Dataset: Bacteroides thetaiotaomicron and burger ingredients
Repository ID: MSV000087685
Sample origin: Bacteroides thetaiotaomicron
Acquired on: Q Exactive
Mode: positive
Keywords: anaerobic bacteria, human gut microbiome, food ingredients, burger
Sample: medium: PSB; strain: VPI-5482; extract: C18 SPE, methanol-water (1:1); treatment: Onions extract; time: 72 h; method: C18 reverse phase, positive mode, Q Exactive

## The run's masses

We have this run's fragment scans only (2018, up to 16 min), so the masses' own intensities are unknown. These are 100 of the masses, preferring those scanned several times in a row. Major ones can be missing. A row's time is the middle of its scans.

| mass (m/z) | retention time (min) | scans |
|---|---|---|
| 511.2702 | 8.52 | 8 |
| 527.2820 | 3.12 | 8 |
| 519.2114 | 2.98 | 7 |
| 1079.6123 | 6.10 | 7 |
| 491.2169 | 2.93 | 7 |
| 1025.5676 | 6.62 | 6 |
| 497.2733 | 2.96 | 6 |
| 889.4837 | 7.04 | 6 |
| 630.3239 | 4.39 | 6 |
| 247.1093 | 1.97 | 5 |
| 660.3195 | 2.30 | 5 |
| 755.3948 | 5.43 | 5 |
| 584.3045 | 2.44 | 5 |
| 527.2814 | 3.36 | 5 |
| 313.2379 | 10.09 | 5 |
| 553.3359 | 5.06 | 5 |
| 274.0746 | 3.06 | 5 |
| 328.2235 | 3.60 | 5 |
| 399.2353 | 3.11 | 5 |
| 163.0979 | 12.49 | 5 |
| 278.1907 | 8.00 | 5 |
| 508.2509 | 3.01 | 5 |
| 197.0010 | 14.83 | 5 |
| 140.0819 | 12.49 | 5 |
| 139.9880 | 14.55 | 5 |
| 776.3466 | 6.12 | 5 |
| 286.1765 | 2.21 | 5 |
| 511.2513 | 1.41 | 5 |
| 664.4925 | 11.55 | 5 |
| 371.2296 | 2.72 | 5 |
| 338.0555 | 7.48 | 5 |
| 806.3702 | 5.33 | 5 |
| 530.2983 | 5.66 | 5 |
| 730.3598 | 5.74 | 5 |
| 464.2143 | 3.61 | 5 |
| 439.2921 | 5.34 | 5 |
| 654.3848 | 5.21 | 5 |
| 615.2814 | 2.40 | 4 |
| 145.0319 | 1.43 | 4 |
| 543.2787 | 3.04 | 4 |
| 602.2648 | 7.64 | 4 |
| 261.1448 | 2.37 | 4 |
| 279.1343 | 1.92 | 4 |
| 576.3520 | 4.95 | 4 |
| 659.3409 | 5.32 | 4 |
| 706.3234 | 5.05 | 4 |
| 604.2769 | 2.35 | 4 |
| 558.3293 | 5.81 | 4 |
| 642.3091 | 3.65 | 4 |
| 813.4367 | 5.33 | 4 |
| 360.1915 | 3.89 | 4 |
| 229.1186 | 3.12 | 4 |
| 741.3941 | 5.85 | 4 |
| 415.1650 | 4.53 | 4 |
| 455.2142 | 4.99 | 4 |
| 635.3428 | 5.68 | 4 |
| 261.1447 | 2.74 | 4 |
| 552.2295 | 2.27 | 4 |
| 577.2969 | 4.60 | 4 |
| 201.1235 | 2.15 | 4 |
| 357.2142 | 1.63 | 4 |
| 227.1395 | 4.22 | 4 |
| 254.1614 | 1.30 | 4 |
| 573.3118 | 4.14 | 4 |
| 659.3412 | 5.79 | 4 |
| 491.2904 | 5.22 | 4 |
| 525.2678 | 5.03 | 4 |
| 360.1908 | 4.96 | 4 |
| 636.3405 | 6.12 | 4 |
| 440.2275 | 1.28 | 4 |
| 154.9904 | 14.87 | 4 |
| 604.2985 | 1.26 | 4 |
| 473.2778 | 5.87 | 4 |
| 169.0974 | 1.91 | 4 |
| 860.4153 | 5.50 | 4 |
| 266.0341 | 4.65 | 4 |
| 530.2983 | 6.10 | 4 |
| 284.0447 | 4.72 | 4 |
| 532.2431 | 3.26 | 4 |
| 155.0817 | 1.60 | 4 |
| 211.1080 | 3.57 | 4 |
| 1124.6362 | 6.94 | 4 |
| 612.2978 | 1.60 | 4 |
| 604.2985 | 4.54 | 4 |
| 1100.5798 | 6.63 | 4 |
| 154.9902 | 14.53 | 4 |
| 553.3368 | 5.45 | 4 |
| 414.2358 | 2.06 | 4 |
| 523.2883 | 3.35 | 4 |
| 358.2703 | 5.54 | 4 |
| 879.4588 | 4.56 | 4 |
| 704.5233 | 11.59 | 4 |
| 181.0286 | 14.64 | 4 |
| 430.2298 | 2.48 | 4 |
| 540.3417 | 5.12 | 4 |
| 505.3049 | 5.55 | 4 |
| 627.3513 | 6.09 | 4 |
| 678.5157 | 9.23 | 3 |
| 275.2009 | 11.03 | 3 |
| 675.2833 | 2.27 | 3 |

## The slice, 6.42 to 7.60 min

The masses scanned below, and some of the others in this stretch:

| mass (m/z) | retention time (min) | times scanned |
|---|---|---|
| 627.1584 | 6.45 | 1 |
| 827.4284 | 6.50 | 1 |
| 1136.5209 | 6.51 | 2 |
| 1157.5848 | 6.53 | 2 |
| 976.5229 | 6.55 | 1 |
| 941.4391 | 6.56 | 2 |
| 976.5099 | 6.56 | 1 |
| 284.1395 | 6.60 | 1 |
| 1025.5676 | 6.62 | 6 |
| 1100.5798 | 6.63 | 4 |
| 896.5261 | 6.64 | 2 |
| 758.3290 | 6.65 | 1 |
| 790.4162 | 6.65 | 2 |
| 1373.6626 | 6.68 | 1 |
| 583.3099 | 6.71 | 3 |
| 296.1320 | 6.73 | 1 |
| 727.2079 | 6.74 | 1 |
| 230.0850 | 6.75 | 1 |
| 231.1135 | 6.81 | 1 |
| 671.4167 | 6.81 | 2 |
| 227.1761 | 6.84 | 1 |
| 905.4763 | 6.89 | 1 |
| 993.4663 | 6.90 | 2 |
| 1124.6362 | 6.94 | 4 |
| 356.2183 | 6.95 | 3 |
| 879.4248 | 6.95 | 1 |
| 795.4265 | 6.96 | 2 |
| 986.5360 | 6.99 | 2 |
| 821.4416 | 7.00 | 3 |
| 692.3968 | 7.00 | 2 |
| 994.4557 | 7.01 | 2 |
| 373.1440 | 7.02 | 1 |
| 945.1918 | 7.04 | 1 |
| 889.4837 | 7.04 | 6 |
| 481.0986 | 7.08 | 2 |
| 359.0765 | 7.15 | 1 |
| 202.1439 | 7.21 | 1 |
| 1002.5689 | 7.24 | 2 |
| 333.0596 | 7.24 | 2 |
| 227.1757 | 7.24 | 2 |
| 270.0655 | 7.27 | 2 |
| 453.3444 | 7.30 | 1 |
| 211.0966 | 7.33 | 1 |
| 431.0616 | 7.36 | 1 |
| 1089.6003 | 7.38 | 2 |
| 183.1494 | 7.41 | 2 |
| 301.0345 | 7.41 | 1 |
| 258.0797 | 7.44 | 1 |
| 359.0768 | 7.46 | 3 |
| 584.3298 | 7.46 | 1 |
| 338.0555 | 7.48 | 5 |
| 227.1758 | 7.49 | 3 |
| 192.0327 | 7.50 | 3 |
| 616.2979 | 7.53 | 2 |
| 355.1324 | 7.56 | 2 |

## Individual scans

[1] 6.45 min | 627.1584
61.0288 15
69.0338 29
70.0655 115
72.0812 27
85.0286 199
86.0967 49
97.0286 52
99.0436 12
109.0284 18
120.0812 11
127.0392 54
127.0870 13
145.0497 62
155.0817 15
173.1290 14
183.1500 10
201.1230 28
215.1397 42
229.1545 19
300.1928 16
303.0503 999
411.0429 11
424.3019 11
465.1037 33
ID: C27H30O17, [M+H]+, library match (level 2). SMILES O=c1c(OC2OC(CO)C(OC3OC(CO)C(O)C(O)C3O)C(O)C2O)c(-c2ccc(O)c(O)c2)oc2cc(O)cc(O)c12 The spectrum does not separate it from Quercetin 3-O-sophoroside (O=c1c(OC2OC(CO)C(O)C(O)C2OC2OC(CO)C(O)C(O)C2O)c(-c2ccc(O)c(O)c2)oc2cc(O)cc(O)c12). (Flavonoids).
Assigned peaks: 303.0503 = C15H11O7+; 145.0497 = C6H9O4+; 127.0392 = C6H7O3+; 109.0284 = C6H5O2+; 99.0436 = C5H7O2+; 97.0286 = C5H5O2+; 85.0286 = C4H5O2+; 69.0338 = C4H5O+

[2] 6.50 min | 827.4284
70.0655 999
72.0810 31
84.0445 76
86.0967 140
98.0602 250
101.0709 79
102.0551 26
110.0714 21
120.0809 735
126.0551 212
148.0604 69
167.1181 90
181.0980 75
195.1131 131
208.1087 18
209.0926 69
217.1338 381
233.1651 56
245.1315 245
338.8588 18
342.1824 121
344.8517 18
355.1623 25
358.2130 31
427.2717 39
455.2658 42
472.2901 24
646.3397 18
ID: Ion C40H59N8O11+, likely [M+H]+ of C40H58N8O11; structure open. (p = 0.91).
Assigned peaks: 342.1824 = C19H24N3O3+; 233.1651 = C14H21N2O+; 217.1338 = C13H17N2O+; 209.0926 = C10H13N2O3+; 195.1131 = C10H15N2O2+; 181.0980 = C9H13N2O2+; 167.1181 = C9H15N2O+; 148.0604 = C5H10NO4+; 126.0551 = C6H8NO2+; 120.0809 = C8H10N+; 101.0709 = C4H9N2O+; 98.0602 = C5H8NO+; 86.0967 = C5H12N+; 84.0445 = C4H6NO+; 70.0655 = C4H8N+

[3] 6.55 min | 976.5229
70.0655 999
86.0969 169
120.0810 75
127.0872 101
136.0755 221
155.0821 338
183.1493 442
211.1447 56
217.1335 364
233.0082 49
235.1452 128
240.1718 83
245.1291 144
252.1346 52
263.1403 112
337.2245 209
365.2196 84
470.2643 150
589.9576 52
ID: Small ions: 155.0821 C7H11N2O2+, 136.0755 C8H10NO+, 127.0872 C6H11N2O+, 120.0810 C8H10N+, 86.0969 C5H12N+, 70.0655 C4H8N+.

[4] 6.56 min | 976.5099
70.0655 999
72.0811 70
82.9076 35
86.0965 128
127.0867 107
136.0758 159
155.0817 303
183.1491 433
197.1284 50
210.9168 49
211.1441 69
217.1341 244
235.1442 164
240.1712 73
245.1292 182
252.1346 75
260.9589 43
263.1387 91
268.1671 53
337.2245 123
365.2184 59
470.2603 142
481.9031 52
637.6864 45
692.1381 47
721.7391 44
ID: Ion C49H70N9O12+, likely [M+H]+ of C49H69N9O12; structure open. (p = 0.93). Class: Carboxylic acids and derivatives.
Chance of each structure for C49H69N9O12 [M+H]+: 0.11 CCC(C)C(NC(=O)C1CCCN1C(=O)CNC(=O)C1CCCN1C(=O)C(Cc1ccccc1)NC(=O)C1CCCN1C(=O)C(NC(=O)C(N)Cc1ccc(O)cc1)C(C)C)C(=O)NC(CO)C(=O)O (in silico); 0.89 not listed
Assigned peaks: 337.2245 = C17H29N4O3+; 263.1387 = C14H19N2O3+; 252.1346 = C12H18N3O3+; 245.1292 = C14H17N2O2+; 240.1712 = C12H22N3O2+; 235.1442 = C13H19N2O2+; 217.1341 = C13H17N2O+; 211.1441 = C11H19N2O2+; 197.1284 = C10H17N2O2+; 183.1491 = C10H19N2O+; 155.0817 = C7H11N2O2+; 136.0758 = C8H10NO+; 127.0867 = C6H11N2O+; 86.0965 = C5H12N+; 72.0811 = C4H10N+; 70.0655 = C4H8N+

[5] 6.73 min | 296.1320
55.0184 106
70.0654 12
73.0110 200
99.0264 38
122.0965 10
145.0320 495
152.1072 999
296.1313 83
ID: Ion formula probably C15H22NO3S+. (p = 0.59).
Assigned peaks: 296.1313 = precursor; 152.1072 = C9H14NO+ (loss of C6H8O2S); 145.0320 = C6H9O2S+ (loss of C9H13NO); 73.0110 = C3H5S+; 55.0184 = C3H3O+

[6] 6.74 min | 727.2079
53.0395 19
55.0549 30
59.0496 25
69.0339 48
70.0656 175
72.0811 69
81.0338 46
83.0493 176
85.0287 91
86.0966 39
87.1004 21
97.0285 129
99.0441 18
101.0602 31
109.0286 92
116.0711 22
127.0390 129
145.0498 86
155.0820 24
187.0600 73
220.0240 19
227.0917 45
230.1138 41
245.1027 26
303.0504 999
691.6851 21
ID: Small ions: 145.0498 C6H9O4+, 127.0390 C6H7O3+, 109.0286 C6H5O2+, 97.0285 C5H5O2+, 85.0287 C4H5O2+, 83.0493 C5H7O+, 72.0811 C4H10N+, 70.0656 C4H8N+. Candidate ion formulas, none certain: C24H43N2O21S+, score 0.15.

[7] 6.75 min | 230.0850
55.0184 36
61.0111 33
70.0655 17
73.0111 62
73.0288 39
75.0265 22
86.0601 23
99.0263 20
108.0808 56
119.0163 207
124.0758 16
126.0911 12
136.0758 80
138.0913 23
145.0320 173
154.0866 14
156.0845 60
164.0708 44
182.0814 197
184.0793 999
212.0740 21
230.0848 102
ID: Ion formula C10H16NO3S+; adduct and structure open. (p = 0.99).
Assigned peaks: 230.0848 = precursor; 184.0793 = C9H14NOS+ (loss of CH2O2); 182.0814 = C9H12NO3+ (loss of CH4S); 164.0708 = C9H10NO2+; 156.0845 = C8H14NS+ (loss of C2H2O3); 145.0320 = C6H9O2S+ (loss of C4H7NO); 136.0758 = C8H10NO+ (loss of C2H6O2S); 119.0163 = C4H7O2S+ (loss of C6H9NO); 108.0808 = C7H10N+ (loss of C3H6O3S); 73.0111 = C3H5S+ (loss of C7H11NO3)

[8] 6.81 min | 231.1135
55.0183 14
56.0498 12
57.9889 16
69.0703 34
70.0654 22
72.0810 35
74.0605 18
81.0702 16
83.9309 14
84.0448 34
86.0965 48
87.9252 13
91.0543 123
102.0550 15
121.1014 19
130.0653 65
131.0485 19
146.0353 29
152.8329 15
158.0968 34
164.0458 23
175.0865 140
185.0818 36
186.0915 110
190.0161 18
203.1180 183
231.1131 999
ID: Ion formula C13H15N2O2+; adduct and structure open. (p = 0.99). Class: Carboxylic acids and derivatives.
Chance of each structure: 0.06 O=C1NC2CCC(=O)N2C1Cc1ccccc1 as [M+H]+; 0.04 3-benzyl-6-(2-hydroxyethyl)piperazine-2,5-dione, O=C1NC(Cc2ccccc2)C(=O)NC1CCO as [M+H-H2O]+; 0.90 not listed
Assigned peaks: 231.1131 = precursor; 203.1180 = C12H15N2O+ (loss of CO); 186.0915 = C12H12NO+ (loss of CH3NO); 175.0865 = C10H11N2O+ (loss of C3H4O); 158.0968 = C11H12N+ (loss of C2H3NO2); 131.0485 = C9H7O+ (loss of C4H8N2O); 130.0653 = C9H8N+ (loss of C4H7NO2); 121.1014 = C9H13+ (loss of C4H2N2O2); 102.0550 = C4H8NO2+ (loss of C9H7N); 91.0543 = C7H7+ (loss of C6H8N2O2); 84.0448 = C4H6NO+ (loss of C9H9NO); 81.0702 = C6H9+ (loss of C7H6N2O2); 74.0605 = C3H8NO+ (loss of C10H7NO); 72.0810 = C4H10N+ (loss of C9H5NO2); 70.0654 = C4H8N+ (loss of C9H7NO2); 69.0703 = C5H9+ (loss of C8H6N2O2); 56.0498 = C3H6N+ (loss of C10H9NO2); 55.0183 = C3H3O+ (loss of C10H12N2O)

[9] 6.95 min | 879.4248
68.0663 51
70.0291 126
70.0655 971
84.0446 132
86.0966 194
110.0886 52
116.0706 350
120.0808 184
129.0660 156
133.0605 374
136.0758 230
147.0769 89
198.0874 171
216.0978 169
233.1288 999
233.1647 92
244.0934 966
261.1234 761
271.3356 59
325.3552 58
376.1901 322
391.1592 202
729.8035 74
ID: Ion C43H59N8O12+, likely [M+H]+ of C43H58N8O12; structure open. (p = 0.99).
Assigned peaks: 261.1234 = C14H17N2O3+; 244.0934 = C9H14N3O5+; 233.1647 = C14H21N2O+; 233.1288 = C13H17N2O2+; 216.0978 = C8H14N3O4+; 198.0874 = C8H12N3O3+; 147.0769 = C5H11N2O3+; 136.0758 = C8H10NO+; 133.0605 = C4H9N2O3+; 129.0660 = C5H9N2O2+; 120.0808 = C8H10N+; 116.0706 = C5H10NO2+; 86.0966 = C5H12N+; 84.0446 = C4H6NO+; 70.0655 = C4H8N+; 70.0291 = C3H4NO+

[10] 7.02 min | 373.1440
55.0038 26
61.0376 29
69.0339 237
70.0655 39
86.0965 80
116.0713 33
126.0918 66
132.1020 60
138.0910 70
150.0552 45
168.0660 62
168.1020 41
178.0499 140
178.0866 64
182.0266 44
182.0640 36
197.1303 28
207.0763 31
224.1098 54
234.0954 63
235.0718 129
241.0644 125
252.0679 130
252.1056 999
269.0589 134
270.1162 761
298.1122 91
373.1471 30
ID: Small ions: 168.0660 C8H10NO3+, 138.0910 C8H12NO+, 132.1020 C6H14NO2+, 126.0918 C7H12NO+, 86.0965 C5H12N+, 69.0339 C4H5O+.

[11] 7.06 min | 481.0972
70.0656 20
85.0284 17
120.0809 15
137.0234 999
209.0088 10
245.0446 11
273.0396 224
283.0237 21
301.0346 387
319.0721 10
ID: Ion C21H21O13+, likely [M+H]+ of C21H20O13; structure open. (p = 0.90).
Assigned peaks: 301.0346 = C15H9O7+ (loss of C6H12O6); 273.0396 = C14H9O6+; 137.0234 = C7H5O3+

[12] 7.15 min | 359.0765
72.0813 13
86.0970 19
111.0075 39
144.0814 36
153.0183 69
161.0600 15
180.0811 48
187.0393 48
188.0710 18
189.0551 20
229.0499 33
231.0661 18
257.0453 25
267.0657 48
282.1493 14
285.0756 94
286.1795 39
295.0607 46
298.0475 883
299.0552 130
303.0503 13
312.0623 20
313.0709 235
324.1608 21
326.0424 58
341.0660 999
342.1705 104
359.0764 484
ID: Ion C18H15O8+, likely [M+H]+ of C18H14O8; structure open. (p = 0.92).
Assigned peaks: 359.0764 = precursor; 341.0660 = C18H13O7+ (loss of H2O); 313.0709 = C17H13O6+ (loss of CH2O2); 299.0552 = C16H11O6+ (loss of C2H4O2); 298.0475 = C16H10O6+•; 295.0607 = C17H11O5+ (loss of CH2O2 + H2O); 285.0756 = C16H13O5+ (loss of C2H2O3); 267.0657 = C16H11O4+ (loss of C2H4O4); 187.0393 = C11H7O3+ (loss of C7H8O5); 153.0183 = C7H5O4+

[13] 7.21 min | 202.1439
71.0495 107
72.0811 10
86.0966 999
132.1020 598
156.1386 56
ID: Ion C10H20NO3+, likely [M+H]+ of C10H19NO3; structure open. (p = 1.00). Class: Carboxylic acids and derivatives.
Assigned peaks: 156.1386 = C9H18NO+ (loss of CH2O2); 132.1020 = C6H14NO2+ (loss of C4H6O); 86.0966 = C5H12N+ (loss of C5H8O3); 71.0495 = C4H7O+ (loss of C6H13NO2)

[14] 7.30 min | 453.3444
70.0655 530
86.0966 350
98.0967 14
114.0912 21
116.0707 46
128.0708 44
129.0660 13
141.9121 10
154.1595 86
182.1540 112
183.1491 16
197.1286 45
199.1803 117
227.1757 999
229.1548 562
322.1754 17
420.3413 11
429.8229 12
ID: Ion formula C24H45N4O4+; adduct and structure open. (p = 0.99). Class: Carboxylic acids and derivatives.
Assigned peaks: 229.1548 = C11H21N2O3+; 227.1757 = C12H23N2O2+; 199.1803 = C11H23N2O+; 197.1286 = C10H17N2O2+; 182.1540 = C11H20NO+; 154.1595 = C10H20N+; 128.0708 = C6H10NO2+; 116.0707 = C5H10NO2+; 86.0966 = C5H12N+; 70.0655 = C4H8N+

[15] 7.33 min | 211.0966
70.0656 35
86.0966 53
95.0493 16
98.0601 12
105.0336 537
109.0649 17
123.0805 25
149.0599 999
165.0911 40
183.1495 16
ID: Likely 2-(2-Hydroxyethoxy)ethyl benzoate, O=C(OCCOCCO)c1ccccc1 (C11H14O4, [M+H]+). (p = 0.74). Class: Benzene and substituted derivatives.
Chance of each structure for C11H14O4 [M+H]+: 0.74 2-(2-Hydroxyethoxy)ethyl benzoate, O=C(OCCOCCO)c1ccccc1; 0.26 not listed
Assigned peaks: 165.0911 = C10H13O2+ (loss of CH2O2); 149.0599 = C9H9O2+ (loss of C2H6O2); 105.0336 = C7H5O+ benzoyl

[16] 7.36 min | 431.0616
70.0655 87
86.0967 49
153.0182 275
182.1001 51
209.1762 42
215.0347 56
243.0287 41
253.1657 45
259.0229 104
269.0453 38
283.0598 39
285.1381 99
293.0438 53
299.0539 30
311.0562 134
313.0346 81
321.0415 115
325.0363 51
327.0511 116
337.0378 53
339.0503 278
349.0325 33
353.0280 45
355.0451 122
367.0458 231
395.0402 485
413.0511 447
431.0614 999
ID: Mass differences fit H2O to 413.0511, 2 H2O to 395.0402, CH2O2 + H2O to 367.0458. Small ions: 86.0967 C5H12N+, 70.0655 C4H8N+.

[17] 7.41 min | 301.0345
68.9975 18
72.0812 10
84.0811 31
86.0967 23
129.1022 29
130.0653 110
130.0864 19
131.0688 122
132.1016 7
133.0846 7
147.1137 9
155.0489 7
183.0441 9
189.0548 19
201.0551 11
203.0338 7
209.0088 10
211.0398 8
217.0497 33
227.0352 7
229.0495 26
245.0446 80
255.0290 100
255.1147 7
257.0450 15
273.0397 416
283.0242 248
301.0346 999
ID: Ion formula C15H9O7+; adduct and structure open. (p = 1.00).
Assigned peaks: 301.0346 = precursor; 273.0397 = C14H9O6+ (loss of CO); 245.0446 = C13H9O5+ (loss of C2O2); 229.0495 = C13H9O4+ (loss of C2O3); 217.0497 = C12H9O4+ (loss of C3O3); 68.9975 = C3HO2+

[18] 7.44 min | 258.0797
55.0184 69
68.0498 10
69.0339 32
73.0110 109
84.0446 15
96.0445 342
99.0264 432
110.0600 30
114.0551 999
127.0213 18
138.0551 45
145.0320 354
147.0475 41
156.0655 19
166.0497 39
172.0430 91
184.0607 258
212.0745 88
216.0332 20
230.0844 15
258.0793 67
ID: Ion formula probably C11H16NO4S+. (p = 0.72). Class: Carboxylic acids and derivatives.
Assigned peaks: 258.0793 = precursor; 212.0745 = C10H14NO2S+ (loss of CH2O2); 184.0607 = C8H10NO4+ (loss of C3H6S); 172.0430 = C7H10NO2S+ (loss of C4H6O2); 147.0475 = C6H11O2S+ (loss of C5H5NO2); 145.0320 = C6H9O2S+ (loss of C5H7NO2); 138.0551 = C7H8NO2+ (loss of C4H8O2S); 114.0551 = C5H8NO2+ (loss of C6H8O2S); 99.0264 = C5H7S+ (loss of C6H9NO4); 96.0445 = C5H6NO+ (loss of C6H10O3S); 73.0110 = C3H5S+ (loss of C8H11NO4); 55.0184 = C3H3O+

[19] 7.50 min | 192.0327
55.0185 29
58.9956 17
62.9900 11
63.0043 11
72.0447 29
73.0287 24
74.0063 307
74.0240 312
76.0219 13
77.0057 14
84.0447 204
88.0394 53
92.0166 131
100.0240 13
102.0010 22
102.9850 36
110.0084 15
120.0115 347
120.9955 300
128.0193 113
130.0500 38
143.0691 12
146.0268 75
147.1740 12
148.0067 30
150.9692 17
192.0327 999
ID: Ion formula C6H10NO4S+; adduct and structure open. (p = 0.99). Class: Carboxylic acids and derivatives.
Assigned peaks: 192.0327 = precursor; 148.0067 = C4H6NO3S+ (loss of C2H4O); 146.0268 = C5H8NO2S+ (loss of CH2O2); 130.0500 = C5H8NO3+ (loss of CH2OS); 120.9955 = C3H5O3S+ (loss of C3H5NO); 120.0115 = C3H6NO2S+ (loss of C3H4O2); 102.9850 = C3H3O2S+ (loss of C3H7NO2); 102.0010 = C3H4NOS+ (loss of C3H6O3); 92.0166 = C2H6NOS+ (loss of C4H4O3); 88.0394 = C3H6NO2+ (loss of C3H4O2S); 84.0447 = C4H6NO+ (loss of C2H4O3S); 77.0057 = C2H5OS+ (loss of C4H5NO3); 74.0240 = C2H4NO2+ (loss of C4H6O2S); 74.0063 = C2H4NS+ (loss of C4H6O4); 73.0287 = C3H5O2+ (loss of C3H5NO2S); 72.0447 = C3H6NO+ (loss of C3H4O3S); 58.9956 = C2H3S+ (loss of C4H7NO4); 55.0185 = C3H3O+ (loss of C3H7NO3S)

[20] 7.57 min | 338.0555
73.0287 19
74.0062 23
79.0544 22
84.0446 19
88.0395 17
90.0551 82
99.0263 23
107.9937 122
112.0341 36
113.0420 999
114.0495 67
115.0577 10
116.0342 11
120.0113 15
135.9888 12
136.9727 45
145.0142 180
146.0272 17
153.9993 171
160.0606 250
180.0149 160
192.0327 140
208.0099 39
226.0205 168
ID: Ion formula probably C12H20NO4S3+. (p = 0.59).
Assigned peaks: 226.0205 = C6H12NO4S2+ (loss of C6H8S); 192.0327 = C6H10NO4S+ (loss of C6H10S2); 180.0149 = C5H10NO2S2+ (loss of C7H10O2S); 160.0606 = C6H10NO4+ (loss of C6H10S3); 153.9993 = C3H8NO2S2+ (loss of C9H12O2S); 145.0142 = C6H9S2+ (loss of C6H11NO4S); 136.9727 = C3H5O2S2+; 113.0420 = C6H9S+; 107.9937 = C2H6NS2+; 90.0551 = C3H8NO2+

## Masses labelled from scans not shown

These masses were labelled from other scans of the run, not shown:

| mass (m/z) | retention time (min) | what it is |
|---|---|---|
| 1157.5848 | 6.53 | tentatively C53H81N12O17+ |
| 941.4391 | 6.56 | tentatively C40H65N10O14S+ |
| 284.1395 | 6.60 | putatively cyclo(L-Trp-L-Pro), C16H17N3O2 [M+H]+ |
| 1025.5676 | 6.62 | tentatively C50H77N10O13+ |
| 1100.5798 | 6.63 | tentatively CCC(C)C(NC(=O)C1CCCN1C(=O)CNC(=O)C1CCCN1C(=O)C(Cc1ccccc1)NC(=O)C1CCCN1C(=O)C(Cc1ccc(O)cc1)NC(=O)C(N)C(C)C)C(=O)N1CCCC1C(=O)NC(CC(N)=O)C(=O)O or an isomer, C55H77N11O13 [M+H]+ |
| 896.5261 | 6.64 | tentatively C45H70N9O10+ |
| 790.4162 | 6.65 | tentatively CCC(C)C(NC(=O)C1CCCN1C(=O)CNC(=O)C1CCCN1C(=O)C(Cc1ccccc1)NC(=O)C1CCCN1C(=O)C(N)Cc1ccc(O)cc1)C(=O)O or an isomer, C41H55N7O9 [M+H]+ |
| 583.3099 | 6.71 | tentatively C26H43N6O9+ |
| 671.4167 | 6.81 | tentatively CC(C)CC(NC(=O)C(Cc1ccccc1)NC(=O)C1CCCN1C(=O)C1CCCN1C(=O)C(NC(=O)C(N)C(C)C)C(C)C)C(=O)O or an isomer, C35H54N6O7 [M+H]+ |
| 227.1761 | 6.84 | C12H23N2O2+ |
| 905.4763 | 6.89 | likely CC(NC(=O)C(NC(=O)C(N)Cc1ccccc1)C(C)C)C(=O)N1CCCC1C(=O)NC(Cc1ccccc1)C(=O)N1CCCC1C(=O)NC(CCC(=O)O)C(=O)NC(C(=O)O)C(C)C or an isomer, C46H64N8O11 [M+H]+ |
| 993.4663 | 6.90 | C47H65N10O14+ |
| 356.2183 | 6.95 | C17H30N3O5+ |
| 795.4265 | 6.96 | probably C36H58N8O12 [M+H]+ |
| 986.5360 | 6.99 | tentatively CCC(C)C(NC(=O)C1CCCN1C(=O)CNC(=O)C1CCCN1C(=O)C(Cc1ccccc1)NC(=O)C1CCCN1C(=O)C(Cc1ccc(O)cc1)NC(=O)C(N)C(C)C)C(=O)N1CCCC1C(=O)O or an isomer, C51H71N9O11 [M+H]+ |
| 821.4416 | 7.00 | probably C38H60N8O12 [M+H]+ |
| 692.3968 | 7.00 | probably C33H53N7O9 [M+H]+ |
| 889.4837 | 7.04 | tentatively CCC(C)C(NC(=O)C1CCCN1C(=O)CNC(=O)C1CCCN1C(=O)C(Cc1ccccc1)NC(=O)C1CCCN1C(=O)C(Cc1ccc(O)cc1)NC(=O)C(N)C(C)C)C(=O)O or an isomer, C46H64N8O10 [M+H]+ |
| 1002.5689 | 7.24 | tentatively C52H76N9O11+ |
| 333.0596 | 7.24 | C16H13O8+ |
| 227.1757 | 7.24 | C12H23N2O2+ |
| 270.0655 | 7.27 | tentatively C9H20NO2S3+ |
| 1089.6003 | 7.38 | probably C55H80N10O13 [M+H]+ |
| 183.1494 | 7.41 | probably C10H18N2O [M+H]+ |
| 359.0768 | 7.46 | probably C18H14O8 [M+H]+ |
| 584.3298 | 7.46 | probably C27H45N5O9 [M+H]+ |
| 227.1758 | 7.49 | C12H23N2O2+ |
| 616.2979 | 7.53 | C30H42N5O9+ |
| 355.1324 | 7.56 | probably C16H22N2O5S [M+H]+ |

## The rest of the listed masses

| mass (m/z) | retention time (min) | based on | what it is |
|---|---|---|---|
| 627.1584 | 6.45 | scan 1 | putatively O=c1c(OC2OC(CO)C(OC3OC(CO)C(O)C(O)C3O)C(O)C2O)c(-c2ccc(O)c(O)c2)oc2cc(O)cc(O)c12 or an isomer, C27H30O17 [M+H]+ |
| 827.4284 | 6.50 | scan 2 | probably C40H58N8O11 [M+H]+ |
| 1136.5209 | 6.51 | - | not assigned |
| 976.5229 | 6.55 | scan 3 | not assigned |
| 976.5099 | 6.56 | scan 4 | probably C49H69N9O12 [M+H]+ |
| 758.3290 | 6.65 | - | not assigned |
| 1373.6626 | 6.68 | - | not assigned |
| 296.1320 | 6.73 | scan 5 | tentatively C15H22NO3S+ |
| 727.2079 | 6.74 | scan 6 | not assigned |
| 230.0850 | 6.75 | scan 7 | C10H16NO3S+ |
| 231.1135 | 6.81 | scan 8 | C13H15N2O2+ |
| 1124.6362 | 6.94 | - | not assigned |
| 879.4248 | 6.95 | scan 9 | probably C43H58N8O12 [M+H]+ |
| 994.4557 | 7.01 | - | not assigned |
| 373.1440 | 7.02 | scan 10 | not assigned |
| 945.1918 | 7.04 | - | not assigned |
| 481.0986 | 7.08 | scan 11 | probably C21H20O13 [M+H]+ |
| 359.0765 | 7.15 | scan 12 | probably C18H14O8 [M+H]+ |
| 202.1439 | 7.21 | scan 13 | probably C10H19NO3 [M+H]+ |
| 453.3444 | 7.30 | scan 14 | C24H45N4O4+ |
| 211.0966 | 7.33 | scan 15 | likely 2-(2-Hydroxyethoxy)ethyl benzoate, C11H14O4 [M+H]+, usually a lab contaminant |
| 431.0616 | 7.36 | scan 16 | not assigned |
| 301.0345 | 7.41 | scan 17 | C15H9O7+ |
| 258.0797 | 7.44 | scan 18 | tentatively C11H16NO4S+ |
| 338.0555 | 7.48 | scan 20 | tentatively C12H20NO4S3+ |
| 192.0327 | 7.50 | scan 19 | C6H10NO4S+ |